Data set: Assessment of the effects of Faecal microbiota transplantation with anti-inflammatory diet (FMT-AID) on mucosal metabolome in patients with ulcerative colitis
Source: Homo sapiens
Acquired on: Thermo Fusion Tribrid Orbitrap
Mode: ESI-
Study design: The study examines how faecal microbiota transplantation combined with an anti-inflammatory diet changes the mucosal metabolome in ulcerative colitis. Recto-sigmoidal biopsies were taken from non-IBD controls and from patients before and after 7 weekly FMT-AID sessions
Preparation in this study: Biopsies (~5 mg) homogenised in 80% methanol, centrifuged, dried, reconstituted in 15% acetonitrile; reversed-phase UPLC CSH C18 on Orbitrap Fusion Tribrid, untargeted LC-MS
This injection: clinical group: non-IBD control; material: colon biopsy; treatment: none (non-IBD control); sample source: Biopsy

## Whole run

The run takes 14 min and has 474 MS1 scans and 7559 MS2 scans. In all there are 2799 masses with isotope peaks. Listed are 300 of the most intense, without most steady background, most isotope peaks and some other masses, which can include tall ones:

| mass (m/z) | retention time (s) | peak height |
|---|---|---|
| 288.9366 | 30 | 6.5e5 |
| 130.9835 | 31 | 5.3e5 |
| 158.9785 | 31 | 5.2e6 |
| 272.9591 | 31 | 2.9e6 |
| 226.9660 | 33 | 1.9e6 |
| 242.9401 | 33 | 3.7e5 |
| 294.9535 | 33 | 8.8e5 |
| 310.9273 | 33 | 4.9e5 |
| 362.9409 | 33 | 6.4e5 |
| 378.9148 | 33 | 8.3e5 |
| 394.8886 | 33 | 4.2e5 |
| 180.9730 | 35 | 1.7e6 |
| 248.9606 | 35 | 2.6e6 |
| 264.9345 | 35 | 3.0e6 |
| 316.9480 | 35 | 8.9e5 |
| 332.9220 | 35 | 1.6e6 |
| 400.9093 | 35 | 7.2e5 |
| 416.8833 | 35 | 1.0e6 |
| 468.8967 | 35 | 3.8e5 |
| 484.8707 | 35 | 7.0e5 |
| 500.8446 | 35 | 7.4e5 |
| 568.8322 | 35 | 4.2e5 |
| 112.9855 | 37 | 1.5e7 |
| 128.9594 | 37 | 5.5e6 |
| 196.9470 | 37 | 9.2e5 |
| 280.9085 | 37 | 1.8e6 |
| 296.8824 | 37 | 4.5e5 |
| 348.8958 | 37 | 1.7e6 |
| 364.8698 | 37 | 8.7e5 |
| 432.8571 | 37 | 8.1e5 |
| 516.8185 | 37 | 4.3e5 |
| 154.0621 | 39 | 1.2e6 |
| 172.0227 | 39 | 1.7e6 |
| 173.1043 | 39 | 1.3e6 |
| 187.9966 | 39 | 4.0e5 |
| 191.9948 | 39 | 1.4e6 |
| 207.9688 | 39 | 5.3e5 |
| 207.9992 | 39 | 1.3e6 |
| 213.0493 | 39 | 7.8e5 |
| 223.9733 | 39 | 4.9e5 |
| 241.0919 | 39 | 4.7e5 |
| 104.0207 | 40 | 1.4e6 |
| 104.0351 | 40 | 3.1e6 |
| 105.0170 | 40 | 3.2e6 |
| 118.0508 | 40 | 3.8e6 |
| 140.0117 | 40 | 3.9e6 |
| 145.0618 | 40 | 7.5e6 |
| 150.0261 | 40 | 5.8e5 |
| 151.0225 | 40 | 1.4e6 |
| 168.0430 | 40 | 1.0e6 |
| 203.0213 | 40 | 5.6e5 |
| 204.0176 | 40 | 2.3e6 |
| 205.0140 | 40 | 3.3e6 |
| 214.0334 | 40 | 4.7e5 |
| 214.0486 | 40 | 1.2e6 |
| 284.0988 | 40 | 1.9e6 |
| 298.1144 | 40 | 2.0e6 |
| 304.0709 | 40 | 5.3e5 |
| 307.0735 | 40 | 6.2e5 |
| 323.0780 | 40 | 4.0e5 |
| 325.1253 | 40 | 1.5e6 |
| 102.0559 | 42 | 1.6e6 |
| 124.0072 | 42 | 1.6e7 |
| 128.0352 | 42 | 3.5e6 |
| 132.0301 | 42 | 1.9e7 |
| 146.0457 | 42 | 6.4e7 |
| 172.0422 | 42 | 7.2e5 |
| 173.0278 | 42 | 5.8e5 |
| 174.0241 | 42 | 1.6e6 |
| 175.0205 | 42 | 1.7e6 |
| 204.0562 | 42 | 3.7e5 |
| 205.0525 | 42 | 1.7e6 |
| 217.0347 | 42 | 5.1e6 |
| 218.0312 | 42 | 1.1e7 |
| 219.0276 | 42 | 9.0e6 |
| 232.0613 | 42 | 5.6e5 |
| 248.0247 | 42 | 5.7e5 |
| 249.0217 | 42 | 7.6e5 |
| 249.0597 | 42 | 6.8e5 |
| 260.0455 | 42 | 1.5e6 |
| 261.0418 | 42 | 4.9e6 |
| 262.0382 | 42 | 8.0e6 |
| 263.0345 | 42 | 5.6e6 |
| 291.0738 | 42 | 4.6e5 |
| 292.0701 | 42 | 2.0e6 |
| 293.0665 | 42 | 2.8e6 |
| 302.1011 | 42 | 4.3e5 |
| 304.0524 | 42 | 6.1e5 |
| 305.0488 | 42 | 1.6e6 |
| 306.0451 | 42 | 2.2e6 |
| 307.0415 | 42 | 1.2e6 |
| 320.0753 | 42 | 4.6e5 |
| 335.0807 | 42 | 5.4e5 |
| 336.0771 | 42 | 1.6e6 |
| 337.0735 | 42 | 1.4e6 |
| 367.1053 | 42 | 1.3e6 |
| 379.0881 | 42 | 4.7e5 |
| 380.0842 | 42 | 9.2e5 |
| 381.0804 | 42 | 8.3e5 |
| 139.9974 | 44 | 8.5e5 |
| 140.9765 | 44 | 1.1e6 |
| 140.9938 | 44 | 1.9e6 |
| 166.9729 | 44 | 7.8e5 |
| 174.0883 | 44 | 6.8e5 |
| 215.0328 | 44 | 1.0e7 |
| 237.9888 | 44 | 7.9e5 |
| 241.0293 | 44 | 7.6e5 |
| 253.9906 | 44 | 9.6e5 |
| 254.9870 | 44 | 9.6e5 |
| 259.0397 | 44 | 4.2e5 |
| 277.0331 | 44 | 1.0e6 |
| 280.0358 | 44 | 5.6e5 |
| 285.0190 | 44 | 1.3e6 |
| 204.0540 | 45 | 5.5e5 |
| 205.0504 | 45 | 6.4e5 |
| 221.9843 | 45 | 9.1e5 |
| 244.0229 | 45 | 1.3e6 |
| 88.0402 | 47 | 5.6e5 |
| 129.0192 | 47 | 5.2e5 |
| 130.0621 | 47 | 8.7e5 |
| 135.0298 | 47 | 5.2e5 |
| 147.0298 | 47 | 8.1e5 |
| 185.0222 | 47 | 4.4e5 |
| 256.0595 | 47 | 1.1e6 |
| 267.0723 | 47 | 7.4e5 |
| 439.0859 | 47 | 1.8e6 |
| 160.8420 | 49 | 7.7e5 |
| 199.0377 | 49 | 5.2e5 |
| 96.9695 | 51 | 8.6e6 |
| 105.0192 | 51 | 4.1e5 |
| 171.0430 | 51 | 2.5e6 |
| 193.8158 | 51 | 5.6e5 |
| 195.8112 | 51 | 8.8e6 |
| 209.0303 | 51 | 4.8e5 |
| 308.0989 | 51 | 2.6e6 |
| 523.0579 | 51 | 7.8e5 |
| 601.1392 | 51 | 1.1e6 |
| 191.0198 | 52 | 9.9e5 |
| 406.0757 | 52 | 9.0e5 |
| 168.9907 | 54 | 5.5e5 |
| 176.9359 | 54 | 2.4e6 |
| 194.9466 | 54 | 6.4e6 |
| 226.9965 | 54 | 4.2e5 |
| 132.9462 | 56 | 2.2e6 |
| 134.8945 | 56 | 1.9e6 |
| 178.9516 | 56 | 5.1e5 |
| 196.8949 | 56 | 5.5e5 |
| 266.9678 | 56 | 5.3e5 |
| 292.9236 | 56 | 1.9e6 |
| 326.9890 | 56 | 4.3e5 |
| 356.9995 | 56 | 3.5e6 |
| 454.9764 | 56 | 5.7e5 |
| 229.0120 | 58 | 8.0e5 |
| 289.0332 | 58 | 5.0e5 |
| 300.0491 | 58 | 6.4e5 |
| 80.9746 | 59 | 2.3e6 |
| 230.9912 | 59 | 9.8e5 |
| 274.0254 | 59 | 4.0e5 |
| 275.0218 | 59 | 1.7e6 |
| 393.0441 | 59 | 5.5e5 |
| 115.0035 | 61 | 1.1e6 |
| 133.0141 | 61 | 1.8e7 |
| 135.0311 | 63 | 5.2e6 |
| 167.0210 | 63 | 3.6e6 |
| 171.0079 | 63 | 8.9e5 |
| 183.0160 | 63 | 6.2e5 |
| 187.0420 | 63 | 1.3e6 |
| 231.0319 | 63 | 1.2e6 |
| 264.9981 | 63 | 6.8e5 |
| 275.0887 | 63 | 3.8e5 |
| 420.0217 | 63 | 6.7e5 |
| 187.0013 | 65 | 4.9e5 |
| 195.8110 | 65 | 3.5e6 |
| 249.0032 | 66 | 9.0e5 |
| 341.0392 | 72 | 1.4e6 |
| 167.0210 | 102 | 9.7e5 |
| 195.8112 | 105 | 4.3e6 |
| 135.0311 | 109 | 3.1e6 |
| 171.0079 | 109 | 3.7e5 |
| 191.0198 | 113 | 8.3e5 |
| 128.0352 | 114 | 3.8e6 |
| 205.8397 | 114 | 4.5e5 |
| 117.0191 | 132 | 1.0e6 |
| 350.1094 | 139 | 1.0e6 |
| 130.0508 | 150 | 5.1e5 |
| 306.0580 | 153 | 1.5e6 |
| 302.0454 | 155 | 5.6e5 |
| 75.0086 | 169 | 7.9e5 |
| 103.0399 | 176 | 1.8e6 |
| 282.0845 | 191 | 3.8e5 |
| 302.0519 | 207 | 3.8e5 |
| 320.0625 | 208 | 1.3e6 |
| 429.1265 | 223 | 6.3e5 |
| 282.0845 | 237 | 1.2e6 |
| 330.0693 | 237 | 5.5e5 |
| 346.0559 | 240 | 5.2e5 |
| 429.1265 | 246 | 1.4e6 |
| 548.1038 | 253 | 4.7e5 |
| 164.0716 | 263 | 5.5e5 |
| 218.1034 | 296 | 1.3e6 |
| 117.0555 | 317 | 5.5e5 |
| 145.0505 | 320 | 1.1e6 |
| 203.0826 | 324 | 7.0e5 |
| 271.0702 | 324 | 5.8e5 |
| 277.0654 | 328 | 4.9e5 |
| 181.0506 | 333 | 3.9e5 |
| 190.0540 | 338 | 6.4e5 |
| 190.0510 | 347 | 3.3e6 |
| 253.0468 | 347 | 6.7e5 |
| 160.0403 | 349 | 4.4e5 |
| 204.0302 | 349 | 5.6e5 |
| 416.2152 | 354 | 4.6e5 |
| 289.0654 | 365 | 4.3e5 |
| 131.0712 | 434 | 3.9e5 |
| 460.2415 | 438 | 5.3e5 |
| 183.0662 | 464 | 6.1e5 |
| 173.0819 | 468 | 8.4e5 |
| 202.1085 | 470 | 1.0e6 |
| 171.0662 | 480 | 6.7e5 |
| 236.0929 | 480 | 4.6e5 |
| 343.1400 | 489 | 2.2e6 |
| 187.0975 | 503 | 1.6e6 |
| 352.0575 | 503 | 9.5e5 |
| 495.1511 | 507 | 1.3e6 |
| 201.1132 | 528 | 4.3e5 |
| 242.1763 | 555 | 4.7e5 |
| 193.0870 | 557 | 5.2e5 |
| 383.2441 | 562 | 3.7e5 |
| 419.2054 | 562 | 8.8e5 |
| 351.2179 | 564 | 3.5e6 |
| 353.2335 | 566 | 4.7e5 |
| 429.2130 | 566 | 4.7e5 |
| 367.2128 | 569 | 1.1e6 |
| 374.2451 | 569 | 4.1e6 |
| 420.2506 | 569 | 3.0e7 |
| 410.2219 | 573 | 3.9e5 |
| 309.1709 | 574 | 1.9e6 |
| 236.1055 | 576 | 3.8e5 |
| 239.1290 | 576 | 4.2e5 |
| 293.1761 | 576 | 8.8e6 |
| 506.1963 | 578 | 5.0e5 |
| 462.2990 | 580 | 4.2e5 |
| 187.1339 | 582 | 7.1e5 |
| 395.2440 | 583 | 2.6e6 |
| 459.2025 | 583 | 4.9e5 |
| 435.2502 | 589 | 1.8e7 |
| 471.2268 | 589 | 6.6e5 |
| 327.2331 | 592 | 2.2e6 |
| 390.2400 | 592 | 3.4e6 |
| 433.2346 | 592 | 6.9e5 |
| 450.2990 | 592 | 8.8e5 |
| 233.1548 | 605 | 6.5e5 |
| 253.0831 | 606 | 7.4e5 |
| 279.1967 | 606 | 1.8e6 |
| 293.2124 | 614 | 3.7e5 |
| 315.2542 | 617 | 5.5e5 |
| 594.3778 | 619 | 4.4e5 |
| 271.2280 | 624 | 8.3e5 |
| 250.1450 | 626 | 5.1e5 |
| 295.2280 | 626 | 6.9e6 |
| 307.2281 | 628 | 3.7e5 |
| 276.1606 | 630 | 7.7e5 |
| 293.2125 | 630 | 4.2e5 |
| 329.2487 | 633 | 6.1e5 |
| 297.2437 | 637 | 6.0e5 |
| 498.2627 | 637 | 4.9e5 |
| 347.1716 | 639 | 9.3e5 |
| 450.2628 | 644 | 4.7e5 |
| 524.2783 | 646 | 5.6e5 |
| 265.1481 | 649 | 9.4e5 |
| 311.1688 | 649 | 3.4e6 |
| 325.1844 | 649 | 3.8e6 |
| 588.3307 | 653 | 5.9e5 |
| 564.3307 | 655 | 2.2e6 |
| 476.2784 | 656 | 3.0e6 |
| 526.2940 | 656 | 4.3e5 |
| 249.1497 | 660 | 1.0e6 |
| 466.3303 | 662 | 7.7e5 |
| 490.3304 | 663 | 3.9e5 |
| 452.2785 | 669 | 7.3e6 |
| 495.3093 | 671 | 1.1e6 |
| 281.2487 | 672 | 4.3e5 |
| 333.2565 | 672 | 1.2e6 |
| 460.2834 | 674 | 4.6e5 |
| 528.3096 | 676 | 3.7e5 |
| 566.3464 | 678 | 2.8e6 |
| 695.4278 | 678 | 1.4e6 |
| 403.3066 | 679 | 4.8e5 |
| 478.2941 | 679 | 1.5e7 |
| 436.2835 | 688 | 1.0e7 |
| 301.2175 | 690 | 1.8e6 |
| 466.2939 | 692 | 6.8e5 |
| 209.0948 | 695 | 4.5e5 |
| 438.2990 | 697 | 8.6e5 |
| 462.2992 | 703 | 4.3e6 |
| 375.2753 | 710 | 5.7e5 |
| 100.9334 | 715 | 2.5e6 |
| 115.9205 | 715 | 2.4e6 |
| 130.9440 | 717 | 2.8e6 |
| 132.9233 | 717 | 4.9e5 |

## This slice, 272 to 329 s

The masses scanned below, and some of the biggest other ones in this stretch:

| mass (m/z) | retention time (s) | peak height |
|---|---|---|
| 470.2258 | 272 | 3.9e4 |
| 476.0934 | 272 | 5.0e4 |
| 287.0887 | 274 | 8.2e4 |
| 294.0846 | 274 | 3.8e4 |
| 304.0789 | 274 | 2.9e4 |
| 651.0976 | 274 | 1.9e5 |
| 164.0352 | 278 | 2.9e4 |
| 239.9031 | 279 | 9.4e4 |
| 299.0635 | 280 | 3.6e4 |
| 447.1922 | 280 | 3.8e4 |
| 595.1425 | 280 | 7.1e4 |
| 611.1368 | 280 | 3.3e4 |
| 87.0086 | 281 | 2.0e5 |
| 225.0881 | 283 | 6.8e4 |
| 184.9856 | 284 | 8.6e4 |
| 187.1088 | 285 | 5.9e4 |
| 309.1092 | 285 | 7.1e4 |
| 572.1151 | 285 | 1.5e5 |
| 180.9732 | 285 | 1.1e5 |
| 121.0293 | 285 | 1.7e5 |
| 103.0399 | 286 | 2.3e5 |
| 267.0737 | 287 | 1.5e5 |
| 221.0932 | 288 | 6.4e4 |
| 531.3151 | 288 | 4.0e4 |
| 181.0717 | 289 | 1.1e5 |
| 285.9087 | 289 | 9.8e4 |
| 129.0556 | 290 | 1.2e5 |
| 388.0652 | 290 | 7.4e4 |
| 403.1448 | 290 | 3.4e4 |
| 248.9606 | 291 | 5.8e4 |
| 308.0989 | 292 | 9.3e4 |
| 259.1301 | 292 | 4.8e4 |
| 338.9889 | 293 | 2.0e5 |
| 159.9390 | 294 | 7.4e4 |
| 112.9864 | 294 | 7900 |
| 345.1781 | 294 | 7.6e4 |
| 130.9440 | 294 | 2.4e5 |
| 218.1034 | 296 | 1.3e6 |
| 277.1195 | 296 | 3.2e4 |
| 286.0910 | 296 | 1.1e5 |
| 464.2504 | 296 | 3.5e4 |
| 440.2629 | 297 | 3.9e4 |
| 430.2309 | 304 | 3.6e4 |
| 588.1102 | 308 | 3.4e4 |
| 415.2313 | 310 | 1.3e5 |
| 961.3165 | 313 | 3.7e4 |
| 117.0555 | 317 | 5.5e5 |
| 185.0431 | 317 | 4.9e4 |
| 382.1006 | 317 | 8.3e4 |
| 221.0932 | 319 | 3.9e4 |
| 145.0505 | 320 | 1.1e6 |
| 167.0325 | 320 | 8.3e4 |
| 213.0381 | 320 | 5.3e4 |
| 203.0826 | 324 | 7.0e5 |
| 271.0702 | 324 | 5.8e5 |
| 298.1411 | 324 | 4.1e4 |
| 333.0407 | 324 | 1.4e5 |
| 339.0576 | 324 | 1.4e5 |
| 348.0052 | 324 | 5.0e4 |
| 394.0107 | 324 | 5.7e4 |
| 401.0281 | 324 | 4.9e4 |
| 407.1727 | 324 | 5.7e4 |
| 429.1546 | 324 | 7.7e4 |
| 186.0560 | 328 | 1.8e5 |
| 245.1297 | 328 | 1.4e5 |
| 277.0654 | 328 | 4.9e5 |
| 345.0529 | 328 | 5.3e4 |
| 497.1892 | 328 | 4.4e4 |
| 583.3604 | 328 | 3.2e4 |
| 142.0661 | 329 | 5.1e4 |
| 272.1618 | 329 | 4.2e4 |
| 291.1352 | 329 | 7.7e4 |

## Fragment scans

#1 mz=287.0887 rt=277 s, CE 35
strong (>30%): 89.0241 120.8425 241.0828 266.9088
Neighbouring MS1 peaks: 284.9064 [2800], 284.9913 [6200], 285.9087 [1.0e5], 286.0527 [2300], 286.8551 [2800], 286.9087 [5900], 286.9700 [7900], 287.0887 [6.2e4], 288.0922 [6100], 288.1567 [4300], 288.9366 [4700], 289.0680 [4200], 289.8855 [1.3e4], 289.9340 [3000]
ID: Composition C11H15N2O7-; not identified further. Estimated probability 1.00.

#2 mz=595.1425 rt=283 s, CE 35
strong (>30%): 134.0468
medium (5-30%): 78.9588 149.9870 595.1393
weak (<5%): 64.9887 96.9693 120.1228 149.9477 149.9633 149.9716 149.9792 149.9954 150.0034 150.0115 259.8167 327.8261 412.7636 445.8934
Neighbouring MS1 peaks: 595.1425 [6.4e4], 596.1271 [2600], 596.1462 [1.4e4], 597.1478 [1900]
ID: [M-H]- of C20H25N10O10P; a weak lead is Nc1ncnc2c1ncn2C1OC(COP(=O)(O)OC2C(CO)OC(n3cnc4c(N)ncnc43)C2O)C(O)C1O or something close to it. Estimated probability 0.52. Class: Purine nucleotides.
Possible structures for C20H25N10O10P [M-H]- (probability): Nc1ncnc2c1ncn2C1OC(COP(=O)(O)OC2C(CO)OC(n3cnc4c(N)ncnc43)C2O)C(O)C1O, p=41%; Nc1ncnc2c1ncn2C1OC(COP(=O)(O)OCC2OC(n3cnc4c(N)ncnc43)C(O)C2O)C(O)C1O, p=9%; Nc1ncnc2c1ncn2C1OC(COP(=O)(O)OC2C(O)C(CO)OC2n2cnc3c(N)ncnc32)C(O)C1O, p=8%; COC1OC(n2cnc3c(N)ncnc32)C(O)C1OP(=O)(O)OCC1OC(n2cnc3c(N)ncnc32)C(O)C1O, p=6%; none of these, p=36%

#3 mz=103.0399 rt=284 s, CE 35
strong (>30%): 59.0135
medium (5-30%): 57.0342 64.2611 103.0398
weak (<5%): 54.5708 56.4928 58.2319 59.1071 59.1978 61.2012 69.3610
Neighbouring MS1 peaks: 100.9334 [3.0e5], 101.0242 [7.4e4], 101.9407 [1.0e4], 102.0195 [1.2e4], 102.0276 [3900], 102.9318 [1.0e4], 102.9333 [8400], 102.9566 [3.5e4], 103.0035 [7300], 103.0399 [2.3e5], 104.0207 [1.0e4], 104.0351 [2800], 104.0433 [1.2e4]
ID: Composition C4H7O3-; not identified further. Estimated probability 1.00.

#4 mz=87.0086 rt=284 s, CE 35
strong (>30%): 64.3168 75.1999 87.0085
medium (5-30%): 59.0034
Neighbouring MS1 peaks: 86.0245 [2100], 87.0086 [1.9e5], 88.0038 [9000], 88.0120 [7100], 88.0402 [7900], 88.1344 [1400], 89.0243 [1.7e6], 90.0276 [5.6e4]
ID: Tentative composition C3H3O3-. May be an in-source fragment. Much of the strong signal is not assigned to this ion.

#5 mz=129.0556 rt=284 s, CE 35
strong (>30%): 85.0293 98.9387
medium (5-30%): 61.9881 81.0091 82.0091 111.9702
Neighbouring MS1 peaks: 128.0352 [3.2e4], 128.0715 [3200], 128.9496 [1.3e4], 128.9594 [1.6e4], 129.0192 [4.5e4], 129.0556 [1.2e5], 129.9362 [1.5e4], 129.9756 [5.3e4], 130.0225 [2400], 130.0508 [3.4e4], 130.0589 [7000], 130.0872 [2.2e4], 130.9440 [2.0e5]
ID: Tentative composition C6H9O3-. A better scan would help confirm this. Much of the strong signal is not assigned to this ion.

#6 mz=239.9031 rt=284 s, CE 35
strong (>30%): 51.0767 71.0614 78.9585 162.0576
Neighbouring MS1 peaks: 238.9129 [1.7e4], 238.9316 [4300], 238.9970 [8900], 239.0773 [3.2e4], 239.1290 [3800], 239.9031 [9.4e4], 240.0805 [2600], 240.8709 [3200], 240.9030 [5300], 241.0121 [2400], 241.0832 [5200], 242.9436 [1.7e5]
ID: Tentative composition C6HCl3NO3-. A better scan would help confirm this. Much of the strong signal is not assigned to this ion.

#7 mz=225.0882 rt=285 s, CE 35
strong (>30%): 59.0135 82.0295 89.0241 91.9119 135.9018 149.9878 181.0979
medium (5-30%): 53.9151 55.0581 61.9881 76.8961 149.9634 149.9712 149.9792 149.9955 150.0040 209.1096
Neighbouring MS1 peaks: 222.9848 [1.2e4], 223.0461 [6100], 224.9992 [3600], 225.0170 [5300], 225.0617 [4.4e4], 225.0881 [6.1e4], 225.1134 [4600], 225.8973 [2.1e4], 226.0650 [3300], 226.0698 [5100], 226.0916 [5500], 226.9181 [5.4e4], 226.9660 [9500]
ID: Mass differences fit CO2 to 181.0979. Composition C10H13N2O4-; not identified further. A better scan would help confirm this. Much of the strong signal is not assigned to this ion.

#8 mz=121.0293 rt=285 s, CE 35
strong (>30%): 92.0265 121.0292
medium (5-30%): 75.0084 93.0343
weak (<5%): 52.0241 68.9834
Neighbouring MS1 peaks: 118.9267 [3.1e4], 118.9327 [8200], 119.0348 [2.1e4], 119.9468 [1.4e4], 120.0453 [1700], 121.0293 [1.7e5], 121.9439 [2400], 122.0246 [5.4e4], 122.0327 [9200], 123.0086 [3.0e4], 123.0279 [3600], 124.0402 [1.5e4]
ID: Mass differences fit CO to 93.0343. [M-H]- of C7H6O2; a weak lead is 4-hydroxybenzaldehyde, O=Cc1ccc(O)cc1 or something close to it. Estimated probability 0.64. Class: Organooxygen compounds.
Possible structures for C7H6O2 [M-H]- (probability): 4-hydroxybenzaldehyde, O=Cc1ccc(O)cc1, p=49%; 3-Hydroxybenzaldehyde, O=Cc1cccc(O)c1, p=18%; 3-(hydroxymethylidene)cyclopenta-1,4-diene-1-carbaldehyde, O=CC1=CC(=CO)C=C1, p=4%; none of these, p=29%

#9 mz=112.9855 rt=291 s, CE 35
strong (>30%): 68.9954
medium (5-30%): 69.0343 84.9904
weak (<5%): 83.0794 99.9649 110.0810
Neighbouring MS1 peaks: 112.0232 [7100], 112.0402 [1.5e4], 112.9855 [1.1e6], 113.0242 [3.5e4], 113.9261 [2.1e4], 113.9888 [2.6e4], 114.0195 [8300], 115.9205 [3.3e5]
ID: Mass differences fit CO2 to 68.9954. [M-H]- of C2HF3O2, probably Trifluoroacetic acid, O=C(O)C(F)(F)F. Estimated probability 0.81. Class: Carboxylic acids and derivatives.
Possible structures for C2HF3O2 [M-H]- (probability): Trifluoroacetic acid, O=C(O)C(F)(F)F, p=81%; none of these, p=19%

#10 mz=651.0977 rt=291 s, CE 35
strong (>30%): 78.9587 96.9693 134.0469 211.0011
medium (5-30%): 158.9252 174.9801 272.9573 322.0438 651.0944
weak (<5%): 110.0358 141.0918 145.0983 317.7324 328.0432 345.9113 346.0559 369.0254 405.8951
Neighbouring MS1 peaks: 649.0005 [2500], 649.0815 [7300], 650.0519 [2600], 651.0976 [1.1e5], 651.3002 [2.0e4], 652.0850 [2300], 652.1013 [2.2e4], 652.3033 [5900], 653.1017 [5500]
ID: C19H25N8O14P2-; most likely C19H26N8O14P2 as [M-H]-. No structure assigned. Estimated probability 0.98. Class: Pyrimidine nucleotides.
Possible structures for C19H26N8O14P2 [M-H]- (probability): Nc1ccn(C2OC(COP(=O)(O)OC3C(CO)OC(n4cnc5c(N)ncnc54)C3O)C(OP(=O)(O)O)C2O)c(=O)n1, p=17%; Nc1ccn(C2OC(COP(=O)(O)OC3C(COP(=O)(O)O)OC(n4cnc5c(N)ncnc54)C3O)C(O)C2O)c(=O)n1, p=6%; Nc1ccn(C2OC(CO)C(OP(=O)(O)OCC3OC(n4cnc5c(N)ncnc54)C(O)C3OP(=O)(O)O)C2O)c(=O)n1 (in silico), p=5%; Nc1ccn(C2OC(COP(=O)(O)OC3C(CO)OC(n4cnc5c(N)ncnc54)C3OP(=O)(O)O)C(O)C2O)c(=O)n1, p=4%; none of these, p=68%

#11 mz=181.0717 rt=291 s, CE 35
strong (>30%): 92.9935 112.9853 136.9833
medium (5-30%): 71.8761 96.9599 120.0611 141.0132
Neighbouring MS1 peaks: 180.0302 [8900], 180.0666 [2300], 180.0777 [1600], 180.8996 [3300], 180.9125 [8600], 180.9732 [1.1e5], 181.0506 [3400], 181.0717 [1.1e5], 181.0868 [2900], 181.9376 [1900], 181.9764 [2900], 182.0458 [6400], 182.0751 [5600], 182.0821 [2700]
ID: Tentative composition C6H13O6-. Much of the strong signal is not assigned to this ion. The spectrum may be mixed.

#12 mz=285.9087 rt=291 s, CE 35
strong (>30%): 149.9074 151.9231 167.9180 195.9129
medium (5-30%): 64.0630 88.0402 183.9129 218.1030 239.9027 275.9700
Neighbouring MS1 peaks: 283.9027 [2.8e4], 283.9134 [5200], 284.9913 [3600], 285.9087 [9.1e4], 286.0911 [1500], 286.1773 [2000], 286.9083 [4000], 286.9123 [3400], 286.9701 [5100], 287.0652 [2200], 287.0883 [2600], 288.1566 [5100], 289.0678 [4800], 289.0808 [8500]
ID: Reads as inorganic or metal-containing ion. Estimated probability 0.80.

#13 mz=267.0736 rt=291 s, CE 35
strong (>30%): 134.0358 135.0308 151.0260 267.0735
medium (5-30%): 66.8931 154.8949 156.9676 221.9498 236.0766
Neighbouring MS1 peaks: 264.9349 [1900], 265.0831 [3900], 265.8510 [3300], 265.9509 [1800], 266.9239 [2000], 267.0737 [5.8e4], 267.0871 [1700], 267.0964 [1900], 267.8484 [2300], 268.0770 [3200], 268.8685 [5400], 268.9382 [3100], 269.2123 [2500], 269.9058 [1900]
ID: Mass differences fit C5H8O4 to 135.0308. C10H11N4O5-; most likely C10H12N4O5 as [M-H]-. No structure assigned. Estimated probability 0.70.
Possible structures for C10H12N4O5 [M-H]- (probability): Inosine, O=c1nc[nH]c2c1ncn2C1OC(CO)C(O)C1O, p=17%; N#Cc1cn(C2OC(CO)C(O)C2O)c(=O)nc1N, p=5%; O=c1nc2n(C3CC(O)C(CO)O3)ccn2c(=O)[nH]1, p=4%; none of these, p=74%

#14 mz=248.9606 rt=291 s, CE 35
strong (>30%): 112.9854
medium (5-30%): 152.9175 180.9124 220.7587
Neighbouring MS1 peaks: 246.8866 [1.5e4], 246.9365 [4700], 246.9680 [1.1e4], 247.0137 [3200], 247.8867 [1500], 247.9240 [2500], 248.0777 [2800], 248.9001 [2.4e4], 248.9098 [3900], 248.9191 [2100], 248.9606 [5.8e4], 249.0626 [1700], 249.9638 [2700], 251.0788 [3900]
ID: Reads as inorganic or metal-containing ion. A better scan would help confirm this. Estimated probability 0.78.

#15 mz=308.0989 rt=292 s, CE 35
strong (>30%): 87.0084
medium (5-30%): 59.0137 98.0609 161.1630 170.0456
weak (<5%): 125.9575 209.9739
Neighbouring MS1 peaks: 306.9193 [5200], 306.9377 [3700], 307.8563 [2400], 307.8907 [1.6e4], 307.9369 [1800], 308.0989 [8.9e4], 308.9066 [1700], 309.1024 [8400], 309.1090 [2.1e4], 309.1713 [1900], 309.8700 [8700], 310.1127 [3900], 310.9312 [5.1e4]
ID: [M-H]- of C11H19NO9; best candidate, uncertain: N-acetylneuraminate, CC(=O)NC1C(O)CC(O)(C(=O)O)OC1C(O)C(O)CO. Estimated probability 0.52.
Possible structures for C11H19NO9 [M-H]- (probability): N-acetylneuraminate, CC(=O)NC1C(O)CC(O)(C(=O)O)OC1C(O)C(O)CO, p=52%; Aceneuramic acid, CC(=O)NC(C(O)CC(=O)C(=O)O)C(O)C(O)C(O)CO, p=8%; none of these, p=40%

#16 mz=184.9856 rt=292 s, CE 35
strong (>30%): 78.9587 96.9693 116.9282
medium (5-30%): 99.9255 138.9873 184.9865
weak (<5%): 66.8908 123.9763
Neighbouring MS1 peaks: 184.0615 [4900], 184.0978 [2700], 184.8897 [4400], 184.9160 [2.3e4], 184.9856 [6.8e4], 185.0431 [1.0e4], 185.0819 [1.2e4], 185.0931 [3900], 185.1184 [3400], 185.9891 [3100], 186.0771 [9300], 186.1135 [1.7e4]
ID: Composition C3H6O7P-; not identified further. Estimated probability 1.00. The spectrum may be mixed.

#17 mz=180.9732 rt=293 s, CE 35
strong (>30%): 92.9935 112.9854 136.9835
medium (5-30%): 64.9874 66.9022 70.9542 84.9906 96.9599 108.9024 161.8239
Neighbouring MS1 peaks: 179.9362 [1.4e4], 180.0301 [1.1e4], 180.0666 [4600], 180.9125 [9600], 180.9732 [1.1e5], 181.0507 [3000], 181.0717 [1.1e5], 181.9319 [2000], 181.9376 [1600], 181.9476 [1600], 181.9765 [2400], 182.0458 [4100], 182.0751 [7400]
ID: Mass differences fit CO2 to 136.9835. [M-H+HCOONa]- of C2HF3O2; best candidate, uncertain: Trifluoroacetic acid, O=C(O)C(F)(F)F. Another ion of the same compound would help confirm this. Estimated probability 0.69. The spectrum may be mixed.

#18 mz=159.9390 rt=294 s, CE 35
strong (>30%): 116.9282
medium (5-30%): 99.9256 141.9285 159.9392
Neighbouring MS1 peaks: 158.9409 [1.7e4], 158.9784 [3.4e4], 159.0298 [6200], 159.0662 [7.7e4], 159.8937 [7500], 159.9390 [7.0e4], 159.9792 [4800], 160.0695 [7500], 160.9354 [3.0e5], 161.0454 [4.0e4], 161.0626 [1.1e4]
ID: Reads as inorganic or metal-containing ion. Estimated probability 0.80.

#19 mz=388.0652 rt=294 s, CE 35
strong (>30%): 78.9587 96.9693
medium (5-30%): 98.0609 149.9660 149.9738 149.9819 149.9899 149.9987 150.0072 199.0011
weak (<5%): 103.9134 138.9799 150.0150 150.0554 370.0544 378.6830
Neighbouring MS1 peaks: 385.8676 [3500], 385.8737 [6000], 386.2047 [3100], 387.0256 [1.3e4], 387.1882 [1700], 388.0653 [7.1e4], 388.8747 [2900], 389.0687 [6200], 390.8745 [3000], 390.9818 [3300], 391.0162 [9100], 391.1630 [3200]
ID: [M-H]- of C11H20NO12P; best candidate, uncertain: 5-N-Acetyl-9-O-phospho-neuraminic acid, CC(=O)NC1C(O)CC(O)(C(=O)O)OC1C(O)C(O)COP(=O)(O)O. Estimated probability 0.67. Class: Organooxygen compounds.
Possible structures for C11H20NO12P [M-H]- (probability): 5-N-Acetyl-9-O-phospho-neuraminic acid, CC(=O)NC1C(O)CC(O)(C(=O)O)OC1C(O)C(O)COP(=O)(O)O, p=67%; CC(=O)NC(C(O)CC(=O)C(=O)O)C(O)C(O)C(O)COP(=O)(O)O, p=14%; none of these, p=19%

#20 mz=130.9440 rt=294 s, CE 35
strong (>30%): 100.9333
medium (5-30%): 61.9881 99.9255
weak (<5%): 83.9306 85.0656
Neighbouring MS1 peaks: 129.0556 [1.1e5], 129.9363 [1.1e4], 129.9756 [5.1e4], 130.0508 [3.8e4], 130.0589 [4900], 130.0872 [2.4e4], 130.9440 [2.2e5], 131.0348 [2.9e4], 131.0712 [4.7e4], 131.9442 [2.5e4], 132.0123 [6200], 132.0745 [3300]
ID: Reads as inorganic or metal-containing ion. Estimated probability 0.80.

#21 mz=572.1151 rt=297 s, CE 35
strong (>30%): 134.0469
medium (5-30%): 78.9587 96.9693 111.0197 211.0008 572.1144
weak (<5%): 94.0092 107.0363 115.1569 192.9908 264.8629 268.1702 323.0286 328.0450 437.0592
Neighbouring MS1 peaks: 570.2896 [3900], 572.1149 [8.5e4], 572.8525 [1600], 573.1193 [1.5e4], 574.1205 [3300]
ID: C19H23N7O12P-; most likely C19H24N7O12P as [M-H]-. No structure assigned. Estimated probability 0.99.
Possible structures for C19H24N7O12P [M-H]- (probability): Nc1ncnc2c1ncn2C1OC(CO)C(OP(=O)(O)OCC2OC(n3ccc(=O)[nH]c3=O)C(O)C2O)C1O, p=48%; Uridylyladenosine, Nc1ncnc2c1ncn2C1OC(COP(=O)(O)OC2C(CO)OC(n3ccc(=O)[nH]c3=O)C2O)C(O)C1O, p=15%; Nc1ncnc2c1ncn2C1OC(CO)C(O)C1OP(=O)(O)OCC1OC(n2ccc(=O)[nH]c2=O)C(O)C1O, p=7%; Nc1ncnc2c1ncn2C1OC(COP(=O)(O)OC2C(O)C(CO)OC2n2ccc(O)nc2=O)C(O)C1O, p=5%; none of these, p=25%

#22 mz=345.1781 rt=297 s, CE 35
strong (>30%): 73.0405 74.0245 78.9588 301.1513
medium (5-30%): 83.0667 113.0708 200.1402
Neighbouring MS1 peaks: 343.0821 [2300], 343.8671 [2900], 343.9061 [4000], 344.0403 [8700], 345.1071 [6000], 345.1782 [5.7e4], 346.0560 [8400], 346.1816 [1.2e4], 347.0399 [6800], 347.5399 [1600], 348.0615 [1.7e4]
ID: C14H25N4O6-; most likely C14H26N4O6 as [M-H]-. No structure assigned. Estimated probability 0.95. Class: Polypeptides.

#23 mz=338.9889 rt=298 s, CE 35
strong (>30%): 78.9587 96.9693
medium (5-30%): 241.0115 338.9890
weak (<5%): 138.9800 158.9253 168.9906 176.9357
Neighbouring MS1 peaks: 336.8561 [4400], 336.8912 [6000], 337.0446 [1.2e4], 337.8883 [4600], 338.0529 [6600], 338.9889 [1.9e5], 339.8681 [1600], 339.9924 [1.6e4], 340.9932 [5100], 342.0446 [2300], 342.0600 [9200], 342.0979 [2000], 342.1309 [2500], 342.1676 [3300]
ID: C6H13O12P2-; most likely C6H14O12P2 as [M-H]-. No structure assigned. Estimated probability 0.99. Class: Organooxygen compounds.

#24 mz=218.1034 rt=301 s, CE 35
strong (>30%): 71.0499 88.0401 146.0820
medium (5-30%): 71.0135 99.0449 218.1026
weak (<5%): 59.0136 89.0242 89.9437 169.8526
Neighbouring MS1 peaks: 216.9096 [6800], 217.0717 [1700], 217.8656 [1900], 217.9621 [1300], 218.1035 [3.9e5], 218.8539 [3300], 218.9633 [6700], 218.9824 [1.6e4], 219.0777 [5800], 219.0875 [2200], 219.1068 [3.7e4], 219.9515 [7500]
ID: C9H17NO5, seen as [M-H]-. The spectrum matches pantothenic acid, CC(C)(CO)C(O)C(=O)NCCC(=O)O (MSI level 2). (Organooxygen compounds)

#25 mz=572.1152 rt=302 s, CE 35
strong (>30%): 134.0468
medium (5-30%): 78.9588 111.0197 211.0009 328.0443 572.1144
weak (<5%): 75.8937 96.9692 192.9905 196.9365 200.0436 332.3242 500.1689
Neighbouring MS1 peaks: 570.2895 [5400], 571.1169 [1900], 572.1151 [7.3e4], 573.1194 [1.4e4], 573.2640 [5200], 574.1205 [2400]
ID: C19H23N7O12P-; most likely C19H24N7O12P as [M-H]-. No structure assigned. Estimated probability 0.98.
Possible structures for C19H24N7O12P [M-H]- (probability): Nc1ncnc2c1ncn2C1OC(CO)C(OP(=O)(O)OCC2OC(n3ccc(=O)[nH]c3=O)C(O)C2O)C1O, p=48%; Uridylyladenosine, Nc1ncnc2c1ncn2C1OC(COP(=O)(O)OC2C(CO)OC(n3ccc(=O)[nH]c3=O)C2O)C(O)C1O, p=15%; Nc1ncnc2c1ncn2C1OC(CO)C(O)C1OP(=O)(O)OCC1OC(n2ccc(=O)[nH]c2=O)C(O)C1O, p=7%; Nc1ncnc2c1ncn2C1OC(COP(=O)(O)OC2C(O)C(CO)OC2n2ccc(O)nc2=O)C(O)C1O, p=5%; none of these, p=25%

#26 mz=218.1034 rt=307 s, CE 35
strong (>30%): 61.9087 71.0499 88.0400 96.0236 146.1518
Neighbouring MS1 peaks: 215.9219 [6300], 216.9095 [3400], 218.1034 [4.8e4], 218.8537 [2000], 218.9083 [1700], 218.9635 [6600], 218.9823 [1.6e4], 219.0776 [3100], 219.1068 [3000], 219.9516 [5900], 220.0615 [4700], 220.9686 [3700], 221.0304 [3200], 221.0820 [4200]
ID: Composition C9H16NO5-; not identified further. Estimated probability 1.00. Class: Carboxylic acids and derivatives.

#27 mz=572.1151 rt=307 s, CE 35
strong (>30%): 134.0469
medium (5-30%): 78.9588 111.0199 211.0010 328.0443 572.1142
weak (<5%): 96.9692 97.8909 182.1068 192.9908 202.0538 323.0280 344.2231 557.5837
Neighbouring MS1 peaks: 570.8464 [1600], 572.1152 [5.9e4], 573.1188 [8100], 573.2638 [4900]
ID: C19H23N7O12P-; most likely C19H24N7O12P as [M-H]-. No structure assigned. Estimated probability 0.99.
Possible structures for C19H24N7O12P [M-H]- (probability): Nc1ncnc2c1ncn2C1OC(CO)C(OP(=O)(O)OCC2OC(n3ccc(=O)[nH]c3=O)C(O)C2O)C1O, p=48%; Uridylyladenosine, Nc1ncnc2c1ncn2C1OC(COP(=O)(O)OC2C(CO)OC(n3ccc(=O)[nH]c3=O)C2O)C(O)C1O, p=15%; Nc1ncnc2c1ncn2C1OC(CO)C(O)C1OP(=O)(O)OCC1OC(n2ccc(=O)[nH]c2=O)C(O)C1O, p=7%; Nc1ncnc2c1ncn2C1OC(COP(=O)(O)OC2C(O)C(CO)OC2n2ccc(O)nc2=O)C(O)C1O, p=5%; none of these, p=25%

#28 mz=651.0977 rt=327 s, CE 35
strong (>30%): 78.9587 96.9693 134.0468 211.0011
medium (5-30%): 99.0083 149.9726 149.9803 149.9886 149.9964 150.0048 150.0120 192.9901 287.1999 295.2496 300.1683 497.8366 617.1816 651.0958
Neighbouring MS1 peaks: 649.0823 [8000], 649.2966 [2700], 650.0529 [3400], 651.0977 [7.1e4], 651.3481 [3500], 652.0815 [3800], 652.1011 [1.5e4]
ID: C19H25N8O14P2-; most likely C19H26N8O14P2 as [M-H]-. No structure assigned. Estimated probability 0.93. Class: Pyrimidine nucleotides.
Possible structures for C19H26N8O14P2 [M-H]- (probability): Nc1ccn(C2OC(COP(=O)(O)OC3C(CO)OC(n4cnc5c(N)ncnc54)C3O)C(OP(=O)(O)O)C2O)c(=O)n1, p=17%; Nc1ccn(C2OC(COP(=O)(O)OC3C(COP(=O)(O)O)OC(n4cnc5c(N)ncnc54)C3O)C(O)C2O)c(=O)n1, p=6%; Nc1ccn(C2OC(CO)C(OP(=O)(O)OCC3OC(n4cnc5c(N)ncnc54)C(O)C3OP(=O)(O)O)C2O)c(=O)n1 (in silico), p=5%; Nc1ccn(C2OC(COP(=O)(O)OC3C(CO)OC(n4cnc5c(N)ncnc54)C3OP(=O)(O)O)C(O)C2O)c(=O)n1, p=4%; none of these, p=68%

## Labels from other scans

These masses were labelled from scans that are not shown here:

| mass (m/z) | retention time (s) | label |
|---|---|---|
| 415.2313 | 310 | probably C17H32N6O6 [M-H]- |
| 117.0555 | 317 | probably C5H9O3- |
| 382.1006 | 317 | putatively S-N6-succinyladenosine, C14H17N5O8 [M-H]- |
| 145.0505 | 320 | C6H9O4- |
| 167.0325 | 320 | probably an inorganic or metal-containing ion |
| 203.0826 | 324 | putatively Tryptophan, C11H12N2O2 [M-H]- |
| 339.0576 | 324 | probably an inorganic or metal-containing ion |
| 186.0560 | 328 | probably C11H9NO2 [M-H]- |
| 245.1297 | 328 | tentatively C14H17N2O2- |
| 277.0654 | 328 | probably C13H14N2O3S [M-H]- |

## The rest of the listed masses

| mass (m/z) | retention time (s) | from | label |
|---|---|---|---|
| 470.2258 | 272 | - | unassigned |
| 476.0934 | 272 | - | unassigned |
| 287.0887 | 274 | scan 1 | C11H15N2O7- |
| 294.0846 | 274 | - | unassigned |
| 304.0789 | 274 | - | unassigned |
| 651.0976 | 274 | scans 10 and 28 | probably C19H26N8O14P2 [M-H]- |
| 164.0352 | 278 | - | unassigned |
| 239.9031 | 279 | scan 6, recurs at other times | tentatively C6HCl3NO3- (the spectrum may be mixed) (perhaps background, or a peak's tail) |
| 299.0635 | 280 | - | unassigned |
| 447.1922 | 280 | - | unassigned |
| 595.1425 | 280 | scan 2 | tentatively Nc1ncnc2c1ncn2C1OC(COP(=O)(O)OC2C(CO)OC(n3cnc4c(N)ncnc43)C2O)C(O)C1O or an isomer, C20H25N10O10P [M-H]- |
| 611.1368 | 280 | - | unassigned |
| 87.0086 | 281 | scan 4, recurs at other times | tentatively C3H3O3- (the spectrum may be mixed) (perhaps background, or a peak's tail) |
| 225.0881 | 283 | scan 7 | probably C10H13N2O4- (the spectrum may be mixed) |
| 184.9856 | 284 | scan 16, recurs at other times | C3H6O7P- (the spectrum may be mixed) (perhaps background, or a peak's tail) |
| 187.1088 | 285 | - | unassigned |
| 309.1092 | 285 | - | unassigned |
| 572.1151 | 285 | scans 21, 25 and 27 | probably C19H24N7O12P [M-H]- |
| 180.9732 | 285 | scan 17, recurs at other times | tentatively Trifluoroacetic acid, C2HF3O2 [M-H+HCOONa]- (the spectrum may be mixed), usually a lab contaminant (perhaps background, or a peak's tail) |
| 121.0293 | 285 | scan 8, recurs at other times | tentatively 4-hydroxybenzaldehyde or an isomer, C7H6O2 [M-H]- (perhaps background, or a peak's tail) |
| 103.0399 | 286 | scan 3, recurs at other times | C4H7O3- (perhaps background, or a peak's tail) |
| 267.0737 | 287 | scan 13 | probably C10H12N4O5 [M-H]- |
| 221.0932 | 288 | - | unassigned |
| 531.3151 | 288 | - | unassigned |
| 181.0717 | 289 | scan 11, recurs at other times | tentatively C6H13O6- (the spectrum may be mixed) (perhaps background, or a peak's tail) |
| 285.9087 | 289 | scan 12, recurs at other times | probably an inorganic or metal-containing ion (perhaps background, or a peak's tail) |
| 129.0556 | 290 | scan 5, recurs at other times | tentatively C6H9O3- (the spectrum may be mixed) (perhaps background, or a peak's tail) |
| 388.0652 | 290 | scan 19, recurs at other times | tentatively 5-N-Acetyl-9-O-phospho-neuraminic acid, C11H20NO12P [M-H]- (perhaps background, or a peak's tail) |
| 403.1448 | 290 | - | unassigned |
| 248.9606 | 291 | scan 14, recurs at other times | probably an inorganic or metal-containing ion (perhaps background, or a peak's tail) |
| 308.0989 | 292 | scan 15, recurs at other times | tentatively N-acetylneuraminate, C11H19NO9 [M-H]- (perhaps background, or a peak's tail) |
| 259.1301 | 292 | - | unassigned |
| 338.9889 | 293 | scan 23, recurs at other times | probably C6H14O12P2 [M-H]- (perhaps background, or a peak's tail) |
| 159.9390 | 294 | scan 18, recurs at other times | probably an inorganic or metal-containing ion (perhaps background, or a peak's tail) |
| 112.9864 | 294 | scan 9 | likely Trifluoroacetic acid, C2HF3O2 [M-H]-, usually a lab contaminant |
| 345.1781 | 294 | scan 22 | probably C14H26N4O6 [M-H]- |
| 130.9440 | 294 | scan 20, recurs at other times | probably an inorganic or metal-containing ion (perhaps background, or a peak's tail) |
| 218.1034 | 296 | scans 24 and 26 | putatively pantothenic acid, C9H17NO5 [M-H]- |
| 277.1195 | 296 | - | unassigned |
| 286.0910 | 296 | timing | probably [M-H+HCOONa]- of the molecule that gives 218.1034 (putatively pantothenic acid) |
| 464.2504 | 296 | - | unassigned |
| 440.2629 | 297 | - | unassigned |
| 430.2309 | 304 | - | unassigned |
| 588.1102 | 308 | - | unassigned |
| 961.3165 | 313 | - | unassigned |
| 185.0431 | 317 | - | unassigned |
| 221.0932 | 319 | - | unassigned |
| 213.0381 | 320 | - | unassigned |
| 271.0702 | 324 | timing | probably [M-H+HCOONa]- of the molecule that gives 203.0826 (putatively Tryptophan) |
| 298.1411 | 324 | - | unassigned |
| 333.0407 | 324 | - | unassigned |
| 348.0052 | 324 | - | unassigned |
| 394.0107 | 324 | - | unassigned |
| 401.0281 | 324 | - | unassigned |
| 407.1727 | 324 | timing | probably [2M-H]- of the molecule that gives 203.0826 (putatively Tryptophan) |
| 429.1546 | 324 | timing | probably [2M+Na-2H]- of the molecule that gives 203.0826 (putatively Tryptophan) |
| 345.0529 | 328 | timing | probably [M-H+HCOONa]- of the molecule that gives 277.0654 (C13H14N2O3S) |
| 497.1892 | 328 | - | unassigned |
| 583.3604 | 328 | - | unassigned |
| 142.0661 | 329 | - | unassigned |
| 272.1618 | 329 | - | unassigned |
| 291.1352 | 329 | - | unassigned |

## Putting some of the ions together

- At 296 s, 2 masses probably come from one molecule, putatively pantothenic acid (C9H17NO5): 218.1034 [M-H]- and 286.0910 [M-H+HCOONa]-.
- At 324 s, 4 masses probably come from one molecule, putatively Tryptophan (C11H12N2O2): 203.0826 [M-H]-, 271.0702 [M-H+HCOONa]-, 407.1727 [2M-H]- and 429.1546 [2M+Na-2H]-.
- At 328 s, 2 masses probably come from one molecule, C13H14N2O3S: 277.0654 [M-H]- and 345.0529 [M-H+HCOONa]-.